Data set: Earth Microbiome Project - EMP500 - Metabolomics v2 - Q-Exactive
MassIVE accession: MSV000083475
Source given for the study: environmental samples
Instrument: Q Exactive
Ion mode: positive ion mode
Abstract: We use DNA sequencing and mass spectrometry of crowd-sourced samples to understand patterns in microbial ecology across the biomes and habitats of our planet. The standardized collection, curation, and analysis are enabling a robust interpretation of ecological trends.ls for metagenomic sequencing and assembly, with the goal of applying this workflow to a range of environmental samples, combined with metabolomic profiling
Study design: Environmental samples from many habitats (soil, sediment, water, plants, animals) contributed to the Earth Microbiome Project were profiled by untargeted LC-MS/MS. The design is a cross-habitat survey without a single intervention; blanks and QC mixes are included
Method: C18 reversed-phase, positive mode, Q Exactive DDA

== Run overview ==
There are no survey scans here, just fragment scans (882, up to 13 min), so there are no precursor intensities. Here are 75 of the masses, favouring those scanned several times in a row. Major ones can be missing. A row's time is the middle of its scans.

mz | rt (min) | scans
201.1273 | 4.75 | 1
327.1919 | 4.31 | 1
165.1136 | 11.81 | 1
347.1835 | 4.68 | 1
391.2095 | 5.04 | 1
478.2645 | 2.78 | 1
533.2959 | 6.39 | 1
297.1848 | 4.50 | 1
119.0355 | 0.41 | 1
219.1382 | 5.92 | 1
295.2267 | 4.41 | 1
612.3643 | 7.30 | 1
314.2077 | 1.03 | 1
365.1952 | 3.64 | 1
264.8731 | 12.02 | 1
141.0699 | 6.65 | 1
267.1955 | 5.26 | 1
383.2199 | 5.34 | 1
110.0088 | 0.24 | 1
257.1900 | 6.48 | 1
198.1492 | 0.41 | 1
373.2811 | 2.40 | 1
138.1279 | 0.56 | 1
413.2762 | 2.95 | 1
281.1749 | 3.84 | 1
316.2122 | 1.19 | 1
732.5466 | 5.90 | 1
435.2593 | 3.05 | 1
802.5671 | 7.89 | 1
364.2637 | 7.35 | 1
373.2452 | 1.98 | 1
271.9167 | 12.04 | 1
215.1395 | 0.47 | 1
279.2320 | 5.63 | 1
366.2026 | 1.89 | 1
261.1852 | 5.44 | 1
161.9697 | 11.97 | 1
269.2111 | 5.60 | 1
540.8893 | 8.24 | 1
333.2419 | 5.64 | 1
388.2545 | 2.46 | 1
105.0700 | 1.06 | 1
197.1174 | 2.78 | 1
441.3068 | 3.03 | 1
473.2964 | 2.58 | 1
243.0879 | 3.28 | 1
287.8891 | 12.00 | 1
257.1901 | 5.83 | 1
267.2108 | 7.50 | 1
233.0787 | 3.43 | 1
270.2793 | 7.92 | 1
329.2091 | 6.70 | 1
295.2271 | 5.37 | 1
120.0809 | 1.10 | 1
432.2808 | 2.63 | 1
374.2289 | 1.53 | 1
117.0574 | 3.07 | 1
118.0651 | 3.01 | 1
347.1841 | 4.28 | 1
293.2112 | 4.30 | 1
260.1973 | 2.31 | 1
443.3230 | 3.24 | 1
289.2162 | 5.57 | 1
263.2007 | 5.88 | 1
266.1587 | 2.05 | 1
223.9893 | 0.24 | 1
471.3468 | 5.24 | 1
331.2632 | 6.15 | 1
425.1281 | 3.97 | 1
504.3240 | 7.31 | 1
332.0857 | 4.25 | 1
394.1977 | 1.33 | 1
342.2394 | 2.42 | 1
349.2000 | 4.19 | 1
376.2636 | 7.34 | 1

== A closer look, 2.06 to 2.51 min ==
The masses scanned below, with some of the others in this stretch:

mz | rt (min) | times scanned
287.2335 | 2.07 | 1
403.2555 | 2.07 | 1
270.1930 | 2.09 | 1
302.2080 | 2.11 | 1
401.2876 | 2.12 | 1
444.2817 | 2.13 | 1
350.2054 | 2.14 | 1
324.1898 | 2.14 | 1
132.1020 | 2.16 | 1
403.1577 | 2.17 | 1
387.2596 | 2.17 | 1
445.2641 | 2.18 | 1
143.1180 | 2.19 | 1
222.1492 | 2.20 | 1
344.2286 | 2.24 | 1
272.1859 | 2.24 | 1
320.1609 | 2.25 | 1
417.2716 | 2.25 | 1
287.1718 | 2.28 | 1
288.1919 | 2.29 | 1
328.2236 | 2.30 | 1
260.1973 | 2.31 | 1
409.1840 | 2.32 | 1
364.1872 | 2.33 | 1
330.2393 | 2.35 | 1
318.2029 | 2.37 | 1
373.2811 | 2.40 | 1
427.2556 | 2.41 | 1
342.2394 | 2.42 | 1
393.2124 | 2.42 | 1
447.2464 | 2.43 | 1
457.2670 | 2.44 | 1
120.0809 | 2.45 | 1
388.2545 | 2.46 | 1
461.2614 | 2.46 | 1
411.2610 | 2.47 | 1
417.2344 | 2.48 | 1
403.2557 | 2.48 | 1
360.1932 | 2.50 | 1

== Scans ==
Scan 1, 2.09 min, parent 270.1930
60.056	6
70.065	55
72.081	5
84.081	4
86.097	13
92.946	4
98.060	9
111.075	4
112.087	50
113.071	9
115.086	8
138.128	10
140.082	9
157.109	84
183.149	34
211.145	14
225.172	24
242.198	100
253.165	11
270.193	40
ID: Composition C12H24N5O2+; not identified further. Confidence 0.99. Class: Carboxylic acids and derivatives.
Annotated peaks: m/z 70.065 C4H8N+; m/z 72.081 C4H10N+; m/z 86.097 C5H12N+; m/z 98.060 C5H8NO+; m/z 112.087 C5H10N3+; m/z 113.071 C5H9N2O+; m/z 115.086 C5H11N2O+; m/z 138.128 C9H16N+; m/z 140.082 C6H10N3O+; m/z 157.109 C6H13N4O+; m/z 183.149 C10H19N2O+; m/z 211.145 C11H19N2O2+; m/z 225.172 C11H21N4O+; m/z 242.198 C11H24N5O+; m/z 253.165 C12H21N4O2+; m/z 270.193 precursor

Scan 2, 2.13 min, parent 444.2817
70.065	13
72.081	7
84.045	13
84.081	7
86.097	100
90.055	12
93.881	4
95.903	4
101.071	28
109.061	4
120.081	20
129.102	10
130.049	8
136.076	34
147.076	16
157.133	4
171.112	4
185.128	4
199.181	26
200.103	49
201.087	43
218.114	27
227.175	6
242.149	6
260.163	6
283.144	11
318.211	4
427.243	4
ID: C20H38N5O6+; most likely C20H37N5O6 as [M+H]+. No structure assigned. Confidence 0.98.
Annotated peaks: m/z 70.065 C4H8N+; m/z 72.081 C4H10N+; m/z 84.045 C4H6NO+; m/z 84.081 C5H10N+; m/z 86.097 C5H12N+; m/z 90.055 C3H8NO2+; m/z 101.071 C4H9N2O+; m/z 120.081 C8H10N+; m/z 129.102 C6H13N2O+; m/z 130.049 C5H8NO3+; m/z 136.076 C8H10NO+; m/z 147.076 C5H11N2O3+; m/z 199.181 C11H23N2O+; m/z 200.103 C8H14N3O3+; m/z 201.087 C8H13N2O4+; m/z 218.114 C8H16N3O4+; m/z 227.175 C12H23N2O2+; m/z 242.149 C11H20N3O3+; m/z 283.144 C17H19N2O2+

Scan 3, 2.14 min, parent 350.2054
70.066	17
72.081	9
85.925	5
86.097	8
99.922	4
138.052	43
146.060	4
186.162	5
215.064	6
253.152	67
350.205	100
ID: C16H29N3NaO4+; most likely C16H29N3O4 as [M+Na]+. No structure assigned. Confidence 0.94. Class: Carboxylic acids and derivatives.
Annotated peaks: m/z 70.066 C4H8N+; m/z 72.081 C4H10N+; m/z 86.097 C5H12N+; m/z 138.052 C5H9NNaO2+; m/z 146.060 C9H8NO+; m/z 253.152 C11H22N2NaO3+; m/z 350.205 precursor
Possible structures for C16H29N3O4 [M+Na]+ (probability): Val-Leu-Pro, CC(C)CC(NC(=O)C(N)C(C)C)C(=O)N1CCCC1C(=O)O (0.22); Val-Ile-Pro, CCC(C)C(NC(=O)C(N)C(C)C)C(=O)N1CCCC1C(=O)O (0.14); other (0.64)

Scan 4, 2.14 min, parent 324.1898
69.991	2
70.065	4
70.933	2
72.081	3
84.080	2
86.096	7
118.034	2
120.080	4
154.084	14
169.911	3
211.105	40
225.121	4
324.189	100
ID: C14H27N3NaO4+; most likely C14H27N3O4 as [M+Na]+. No structure assigned. Confidence 0.95.
Annotated peaks: m/z 70.065 C4H8N+; m/z 72.081 C4H10N+; m/z 84.080 C5H10N+; m/z 86.096 C5H12N+; m/z 120.080 C8H10N+; m/z 154.084 C6H13NNaO2+; m/z 211.105 C8H16N2NaO3+; m/z 225.121 C9H18N2NaO3+; m/z 324.189 precursor

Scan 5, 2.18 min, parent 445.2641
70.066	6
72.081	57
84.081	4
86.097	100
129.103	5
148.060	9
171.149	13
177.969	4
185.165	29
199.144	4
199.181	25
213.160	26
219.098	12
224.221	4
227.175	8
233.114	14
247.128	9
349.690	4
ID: C20H37N4O7+; most likely C20H36N4O7 as [M+H]+. No structure assigned. Confidence 0.98.
Annotated peaks: m/z 70.066 C4H8N+; m/z 72.081 C4H10N+; m/z 84.081 C5H10N+; m/z 86.097 C5H12N+; m/z 129.103 C6H13N2O+; m/z 148.060 C5H10NO4+; m/z 171.149 C9H19N2O+; m/z 185.165 C10H21N2O+; m/z 199.144 C10H19N2O2+; m/z 199.181 C11H23N2O+; m/z 213.160 C11H21N2O2+; m/z 219.098 C8H15N2O5+; m/z 227.175 C12H23N2O2+; m/z 233.114 C9H17N2O5+; m/z 247.128 C10H19N2O5+
Possible structures for C20H36N4O7 [M+H]+ (probability): CC(C)CC(N)C(=O)NC(C(=O)NC(C(=O)NC(CC(=O)O)C(=O)O)C(C)C)C(C)C (in silico) (0.09); CC(C)CC(NC(=O)C(N)C(C)C)C(=O)NC(C(=O)NC(CC(=O)O)C(=O)O)C(C)C (in silico) (0.04); other (0.87)

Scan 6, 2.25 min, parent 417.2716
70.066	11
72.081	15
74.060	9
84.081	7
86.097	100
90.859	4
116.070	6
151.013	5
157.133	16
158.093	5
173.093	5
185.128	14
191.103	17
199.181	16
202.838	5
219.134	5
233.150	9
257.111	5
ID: C19H37N4O6+; most likely C19H36N4O6 as [M+H]+. No structure assigned. Confidence 0.94. Class: Polypeptides.
Annotated peaks: m/z 70.066 C4H8N+; m/z 72.081 C4H10N+; m/z 74.060 C3H8NO+; m/z 84.081 C5H10N+; m/z 86.097 C5H12N+; m/z 116.070 C5H10NO2+; m/z 157.133 C8H17N2O+; m/z 158.093 C6H12N3O2+; m/z 173.093 C7H13N2O3+; m/z 185.128 C9H17N2O2+; m/z 191.103 C7H15N2O4+; m/z 199.181 C11H23N2O+; m/z 219.134 C9H19N2O4+; m/z 233.150 C10H21N2O4+

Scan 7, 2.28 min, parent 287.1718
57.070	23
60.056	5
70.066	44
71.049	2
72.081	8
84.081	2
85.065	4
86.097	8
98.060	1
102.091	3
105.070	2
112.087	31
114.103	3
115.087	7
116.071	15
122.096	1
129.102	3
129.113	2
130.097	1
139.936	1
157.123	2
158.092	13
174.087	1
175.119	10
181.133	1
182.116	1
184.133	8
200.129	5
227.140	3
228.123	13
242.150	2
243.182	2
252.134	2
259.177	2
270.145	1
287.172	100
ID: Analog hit: Arg-C5:0 | CCCCC(=O)NC(CCCNC(=N)N)C(=O)O | [M+H]+ | delta +27.9949 | +CO. That gives C12H22N4O4 ([M+H]+). The formula is firmer than the structure.
Annotated peaks: m/z 57.070 C4H9+; m/z 70.066 C4H8N+; m/z 71.049 C4H7O+; m/z 72.081 C4H10N+; m/z 84.081 C5H10N+; m/z 85.065 C5H9O+; m/z 98.060 C5H8NO+; m/z 102.091 C5H12NO+; m/z 112.087 C5H10N3+; m/z 114.103 C5H12N3+; m/z 115.087 C5H11N2O+; m/z 116.071 C5H10NO2+; m/z 130.097 C5H12N3O+; m/z 158.092 C6H12N3O2+; m/z 175.119 C6H15N4O2+; m/z 181.133 C10H17N2O+; m/z 184.133 C10H18NO2+; m/z 200.129 C10H18NO3+; m/z 227.140 C11H19N2O3+; m/z 228.123 C11H18NO4+; m/z 242.150 C11H20N3O3+; m/z 259.177 C11H23N4O3+; m/z 270.145 C12H20N3O4+; m/z 287.172 precursor

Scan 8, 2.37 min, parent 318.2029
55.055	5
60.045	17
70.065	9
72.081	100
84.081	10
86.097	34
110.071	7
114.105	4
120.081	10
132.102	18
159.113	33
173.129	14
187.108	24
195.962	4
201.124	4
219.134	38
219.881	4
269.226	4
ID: C14H28N3O5+; most likely C14H27N3O5 as [M+H]+. No structure assigned. Confidence 0.99. Class: Polypeptides.
Annotated peaks: m/z 55.055 C4H7+; m/z 60.045 C2H6NO+; m/z 70.065 C4H8N+; m/z 72.081 C4H10N+; m/z 84.081 C5H10N+; m/z 86.097 C5H12N+; m/z 110.071 C5H8N3+; m/z 120.081 C8H10N+; m/z 132.102 C6H14NO2+; m/z 159.113 C7H15N2O2+; m/z 173.129 C8H17N2O2+; m/z 187.108 C8H15N2O3+; m/z 201.124 C9H17N2O3+; m/z 219.134 C9H19N2O4+

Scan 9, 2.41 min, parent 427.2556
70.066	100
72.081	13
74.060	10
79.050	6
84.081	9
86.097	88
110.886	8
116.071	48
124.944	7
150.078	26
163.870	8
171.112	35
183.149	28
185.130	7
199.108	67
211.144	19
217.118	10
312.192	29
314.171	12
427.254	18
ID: C20H35N4O6+; most likely C20H34N4O6 as [M+H]+. No structure assigned. Confidence 0.96.
Annotated peaks: m/z 70.066 C4H8N+; m/z 72.081 C4H10N+; m/z 74.060 C3H8NO+; m/z 84.081 C5H10N+; m/z 86.097 C5H12N+; m/z 116.071 C5H10NO2+; m/z 171.112 C8H15N2O2+; m/z 183.149 C10H19N2O+; m/z 199.108 C9H15N2O3+; m/z 211.144 C11H19N2O2+; m/z 217.118 C9H17N2O4+; m/z 312.192 C15H26N3O4+; m/z 314.171 C14H24N3O5+; m/z 427.254 precursor
Possible structures for C20H34N4O6 [M+H]+ (probability): CC(C)CC(N)C(=O)N1CCCC1C(=O)NC(C(=O)N1CCCC1C(=O)O)C(C)O (in silico) (0.11); CCC(C)C(N)C(=O)N1CCCC1C(=O)NC(C(=O)N1CCCC1C(=O)O)C(C)O (in silico) (0.07); other (0.82)

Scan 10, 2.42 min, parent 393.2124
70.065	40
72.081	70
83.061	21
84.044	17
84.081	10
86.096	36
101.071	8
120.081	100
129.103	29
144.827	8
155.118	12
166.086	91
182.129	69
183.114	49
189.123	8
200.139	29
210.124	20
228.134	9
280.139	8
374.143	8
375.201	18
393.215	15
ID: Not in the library, but it fragments like Glu-Val-Phe (CC(C)C(NC(=O)C(N)CCC(=O)O)C(=O)NC(Cc1ccccc1)C(=O)O) offset by -0.9840 = +HN -O. Likely C19H28N4O5, observed as [M+H]+. Suggests O replaced by NH (such as acid to amide). The scaffold is a hypothesis.
Annotated peaks: m/z 70.065 C4H8N+; m/z 72.081 C4H10N+; m/z 83.061 C4H7N2+; m/z 84.044 C4H6NO+; m/z 84.081 C5H10N+; m/z 86.096 C5H12N+; m/z 101.071 C4H9N2O+; m/z 120.081 C8H10N+; m/z 129.103 C6H13N2O+; m/z 155.118 C8H15N2O+; m/z 166.086 C9H12NO2+; m/z 182.129 C9H16N3O+; m/z 183.114 C9H15N2O2+; m/z 200.139 C9H18N3O2+; m/z 210.124 C10H16N3O2+; m/z 228.134 C10H18N3O3+; m/z 393.215 precursor

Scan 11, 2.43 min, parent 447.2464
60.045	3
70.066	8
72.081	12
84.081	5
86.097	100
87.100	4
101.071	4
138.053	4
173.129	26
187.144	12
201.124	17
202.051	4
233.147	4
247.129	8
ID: C19H35N4O8+; most likely C19H34N4O8 as [M+H]+. No structure assigned. Confidence 0.98.
Annotated peaks: m/z 70.066 C4H8N+; m/z 72.081 C4H10N+; m/z 84.081 C5H10N+; m/z 86.097 C5H12N+; m/z 101.071 C4H9N2O+; m/z 173.129 C8H17N2O2+; m/z 187.144 C9H19N2O2+; m/z 201.124 C9H17N2O3+; m/z 247.129 C10H19N2O5+

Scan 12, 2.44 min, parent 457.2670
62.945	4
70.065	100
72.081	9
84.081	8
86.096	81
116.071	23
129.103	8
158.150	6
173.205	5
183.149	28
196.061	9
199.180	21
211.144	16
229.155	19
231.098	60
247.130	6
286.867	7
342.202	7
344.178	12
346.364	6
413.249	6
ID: C21H37N4O7+; most likely C21H36N4O7 as [M+H]+. No structure assigned. Confidence 0.92.
Annotated peaks: m/z 70.065 C4H8N+; m/z 72.081 C4H10N+; m/z 84.081 C5H10N+; m/z 86.096 C5H12N+; m/z 116.071 C5H10NO2+; m/z 129.103 C6H13N2O+; m/z 183.149 C10H19N2O+; m/z 196.061 C9H10NO4+; m/z 199.180 C11H23N2O+; m/z 211.144 C11H19N2O2+; m/z 229.155 C11H21N2O3+; m/z 231.098 C9H15N2O5+; m/z 247.130 C10H19N2O5+; m/z 342.202 C16H28N3O5+
Possible structures for C21H36N4O7 [M+H]+ (probability): CC(C)CC(NC(=O)C1CCCN1)C(=O)NC(CCC(=O)O)C(=O)NC(C(=O)O)C(C)C (in silico) (0.09); CCC(C)C(NC(=O)C1CCCN1)C(=O)NC(CCC(=O)O)C(=O)NC(C(=O)O)C(C)C (in silico) (0.05); other (0.86)

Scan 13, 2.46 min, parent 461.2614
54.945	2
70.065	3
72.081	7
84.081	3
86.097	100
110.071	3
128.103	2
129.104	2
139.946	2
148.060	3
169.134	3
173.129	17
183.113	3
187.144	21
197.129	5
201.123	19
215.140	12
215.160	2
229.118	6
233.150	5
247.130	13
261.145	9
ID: C20H37N4O8+; most likely C20H36N4O8 as [M+H]+. No structure assigned. Confidence 0.97.
Annotated peaks: m/z 72.081 C4H10N+; m/z 86.097 C5H12N+; m/z 173.129 C8H17N2O2+; m/z 187.144 C9H19N2O2+; m/z 197.129 C10H17N2O2+; m/z 201.123 C9H17N2O3+; m/z 215.140 C10H19N2O3+; m/z 229.118 C10H17N2O4+; m/z 233.150 C10H21N2O4+; m/z 247.130 C10H19N2O5+; m/z 261.145 C11H21N2O5+

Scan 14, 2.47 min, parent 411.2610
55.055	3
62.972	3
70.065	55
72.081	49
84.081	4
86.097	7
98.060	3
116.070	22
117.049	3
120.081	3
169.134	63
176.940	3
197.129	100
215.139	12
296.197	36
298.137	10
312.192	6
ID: C20H35N4O5+; most likely C20H34N4O5 as [M+H]+. No structure assigned. Confidence 0.99. Class: Polypeptides.
Annotated peaks: m/z 70.065 C4H8N+; m/z 72.081 C4H10N+; m/z 86.097 C5H12N+; m/z 116.070 C5H10NO2+; m/z 169.134 C9H17N2O+; m/z 197.129 C10H17N2O2+; m/z 215.139 C10H19N2O3+; m/z 296.197 C15H26N3O3+; m/z 312.192 C15H26N3O4+
Possible structures for C20H34N4O5 [M+H]+ (probability): CC(C)C(N)C(=O)N1CCCC1C(=O)NC(C(=O)N1CCCC1C(=O)O)C(C)C (in silico) (0.21); Pro-Val-Val-Pro, CC(C)C(NC(=O)C1CCCN1)C(=O)NC(C(=O)N1CCCC1C(=O)O)C(C)C (0.04); other (0.75)

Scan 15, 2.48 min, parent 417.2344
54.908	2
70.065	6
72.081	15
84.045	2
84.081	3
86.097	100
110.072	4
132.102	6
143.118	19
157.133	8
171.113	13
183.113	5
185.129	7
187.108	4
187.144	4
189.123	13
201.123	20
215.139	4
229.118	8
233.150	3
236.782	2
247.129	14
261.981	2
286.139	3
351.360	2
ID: C18H33N4O7+; most likely C18H32N4O7 as [M+H]+. No structure assigned. Confidence 0.95.
Annotated peaks: m/z 70.065 C4H8N+; m/z 72.081 C4H10N+; m/z 86.097 C5H12N+; m/z 132.102 C6H14NO2+; m/z 143.118 C7H15N2O+; m/z 157.133 C8H17N2O+; m/z 171.113 C8H15N2O2+; m/z 183.113 C9H15N2O2+; m/z 185.129 C9H17N2O2+; m/z 187.144 C9H19N2O2+; m/z 189.123 C8H17N2O3+; m/z 201.123 C9H17N2O3+; m/z 229.118 C10H17N2O4+; m/z 247.129 C10H19N2O5+

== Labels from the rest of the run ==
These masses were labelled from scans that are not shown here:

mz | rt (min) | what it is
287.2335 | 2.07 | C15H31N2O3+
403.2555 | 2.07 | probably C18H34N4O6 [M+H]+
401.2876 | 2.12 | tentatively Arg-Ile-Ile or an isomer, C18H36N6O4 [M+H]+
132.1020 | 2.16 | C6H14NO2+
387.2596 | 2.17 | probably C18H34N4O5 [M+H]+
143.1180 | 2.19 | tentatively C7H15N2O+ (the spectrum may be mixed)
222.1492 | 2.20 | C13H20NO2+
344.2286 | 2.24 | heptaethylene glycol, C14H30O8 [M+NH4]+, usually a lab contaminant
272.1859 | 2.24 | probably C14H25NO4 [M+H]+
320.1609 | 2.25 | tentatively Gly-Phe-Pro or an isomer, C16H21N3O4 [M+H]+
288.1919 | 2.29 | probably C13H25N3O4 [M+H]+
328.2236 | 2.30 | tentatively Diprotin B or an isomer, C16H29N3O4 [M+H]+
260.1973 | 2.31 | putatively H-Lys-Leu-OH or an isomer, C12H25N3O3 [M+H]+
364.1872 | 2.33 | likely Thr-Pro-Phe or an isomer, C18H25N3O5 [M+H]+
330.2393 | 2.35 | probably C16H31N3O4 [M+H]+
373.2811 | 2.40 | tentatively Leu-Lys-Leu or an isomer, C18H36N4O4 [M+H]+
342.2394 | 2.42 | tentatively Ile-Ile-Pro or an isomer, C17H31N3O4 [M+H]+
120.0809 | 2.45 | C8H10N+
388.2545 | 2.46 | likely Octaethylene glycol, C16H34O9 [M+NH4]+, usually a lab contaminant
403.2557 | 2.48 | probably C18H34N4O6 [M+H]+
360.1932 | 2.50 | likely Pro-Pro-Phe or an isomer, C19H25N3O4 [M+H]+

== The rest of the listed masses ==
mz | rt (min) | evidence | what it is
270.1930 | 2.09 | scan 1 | C12H24N5O2+
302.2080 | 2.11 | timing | probably [M+H]+ of the molecule that gives 324.1898 (C14H27N3O4)
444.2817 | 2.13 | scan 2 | probably C20H37N5O6 [M+H]+
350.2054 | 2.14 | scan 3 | probably C16H29N3O4 [M+Na]+
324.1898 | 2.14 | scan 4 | probably C14H27N3O4 [M+Na]+
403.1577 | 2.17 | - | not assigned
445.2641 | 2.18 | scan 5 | probably C20H36N4O7 [M+H]+
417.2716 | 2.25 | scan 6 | probably C19H36N4O6 [M+H]+
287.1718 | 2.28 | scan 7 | probably C12H22N4O4 [M+H]+
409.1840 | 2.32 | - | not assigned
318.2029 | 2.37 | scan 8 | probably C14H27N3O5 [M+H]+
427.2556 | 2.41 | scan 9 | probably C20H34N4O6 [M+H]+
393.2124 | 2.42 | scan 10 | probably C19H28N4O5 [M+H]+
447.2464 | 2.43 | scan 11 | probably C19H34N4O8 [M+H]+
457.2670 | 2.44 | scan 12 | probably C21H36N4O7 [M+H]+
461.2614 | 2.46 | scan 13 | probably C20H36N4O8 [M+H]+
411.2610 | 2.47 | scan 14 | probably C20H34N4O5 [M+H]+
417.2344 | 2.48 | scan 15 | probably C18H32N4O7 [M+H]+

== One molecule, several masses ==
- At 2.14 min, 2 masses probably come from one molecule, C14H27N3O4: 324.1898 [M+Na]+ and 302.2080 [M+H]+.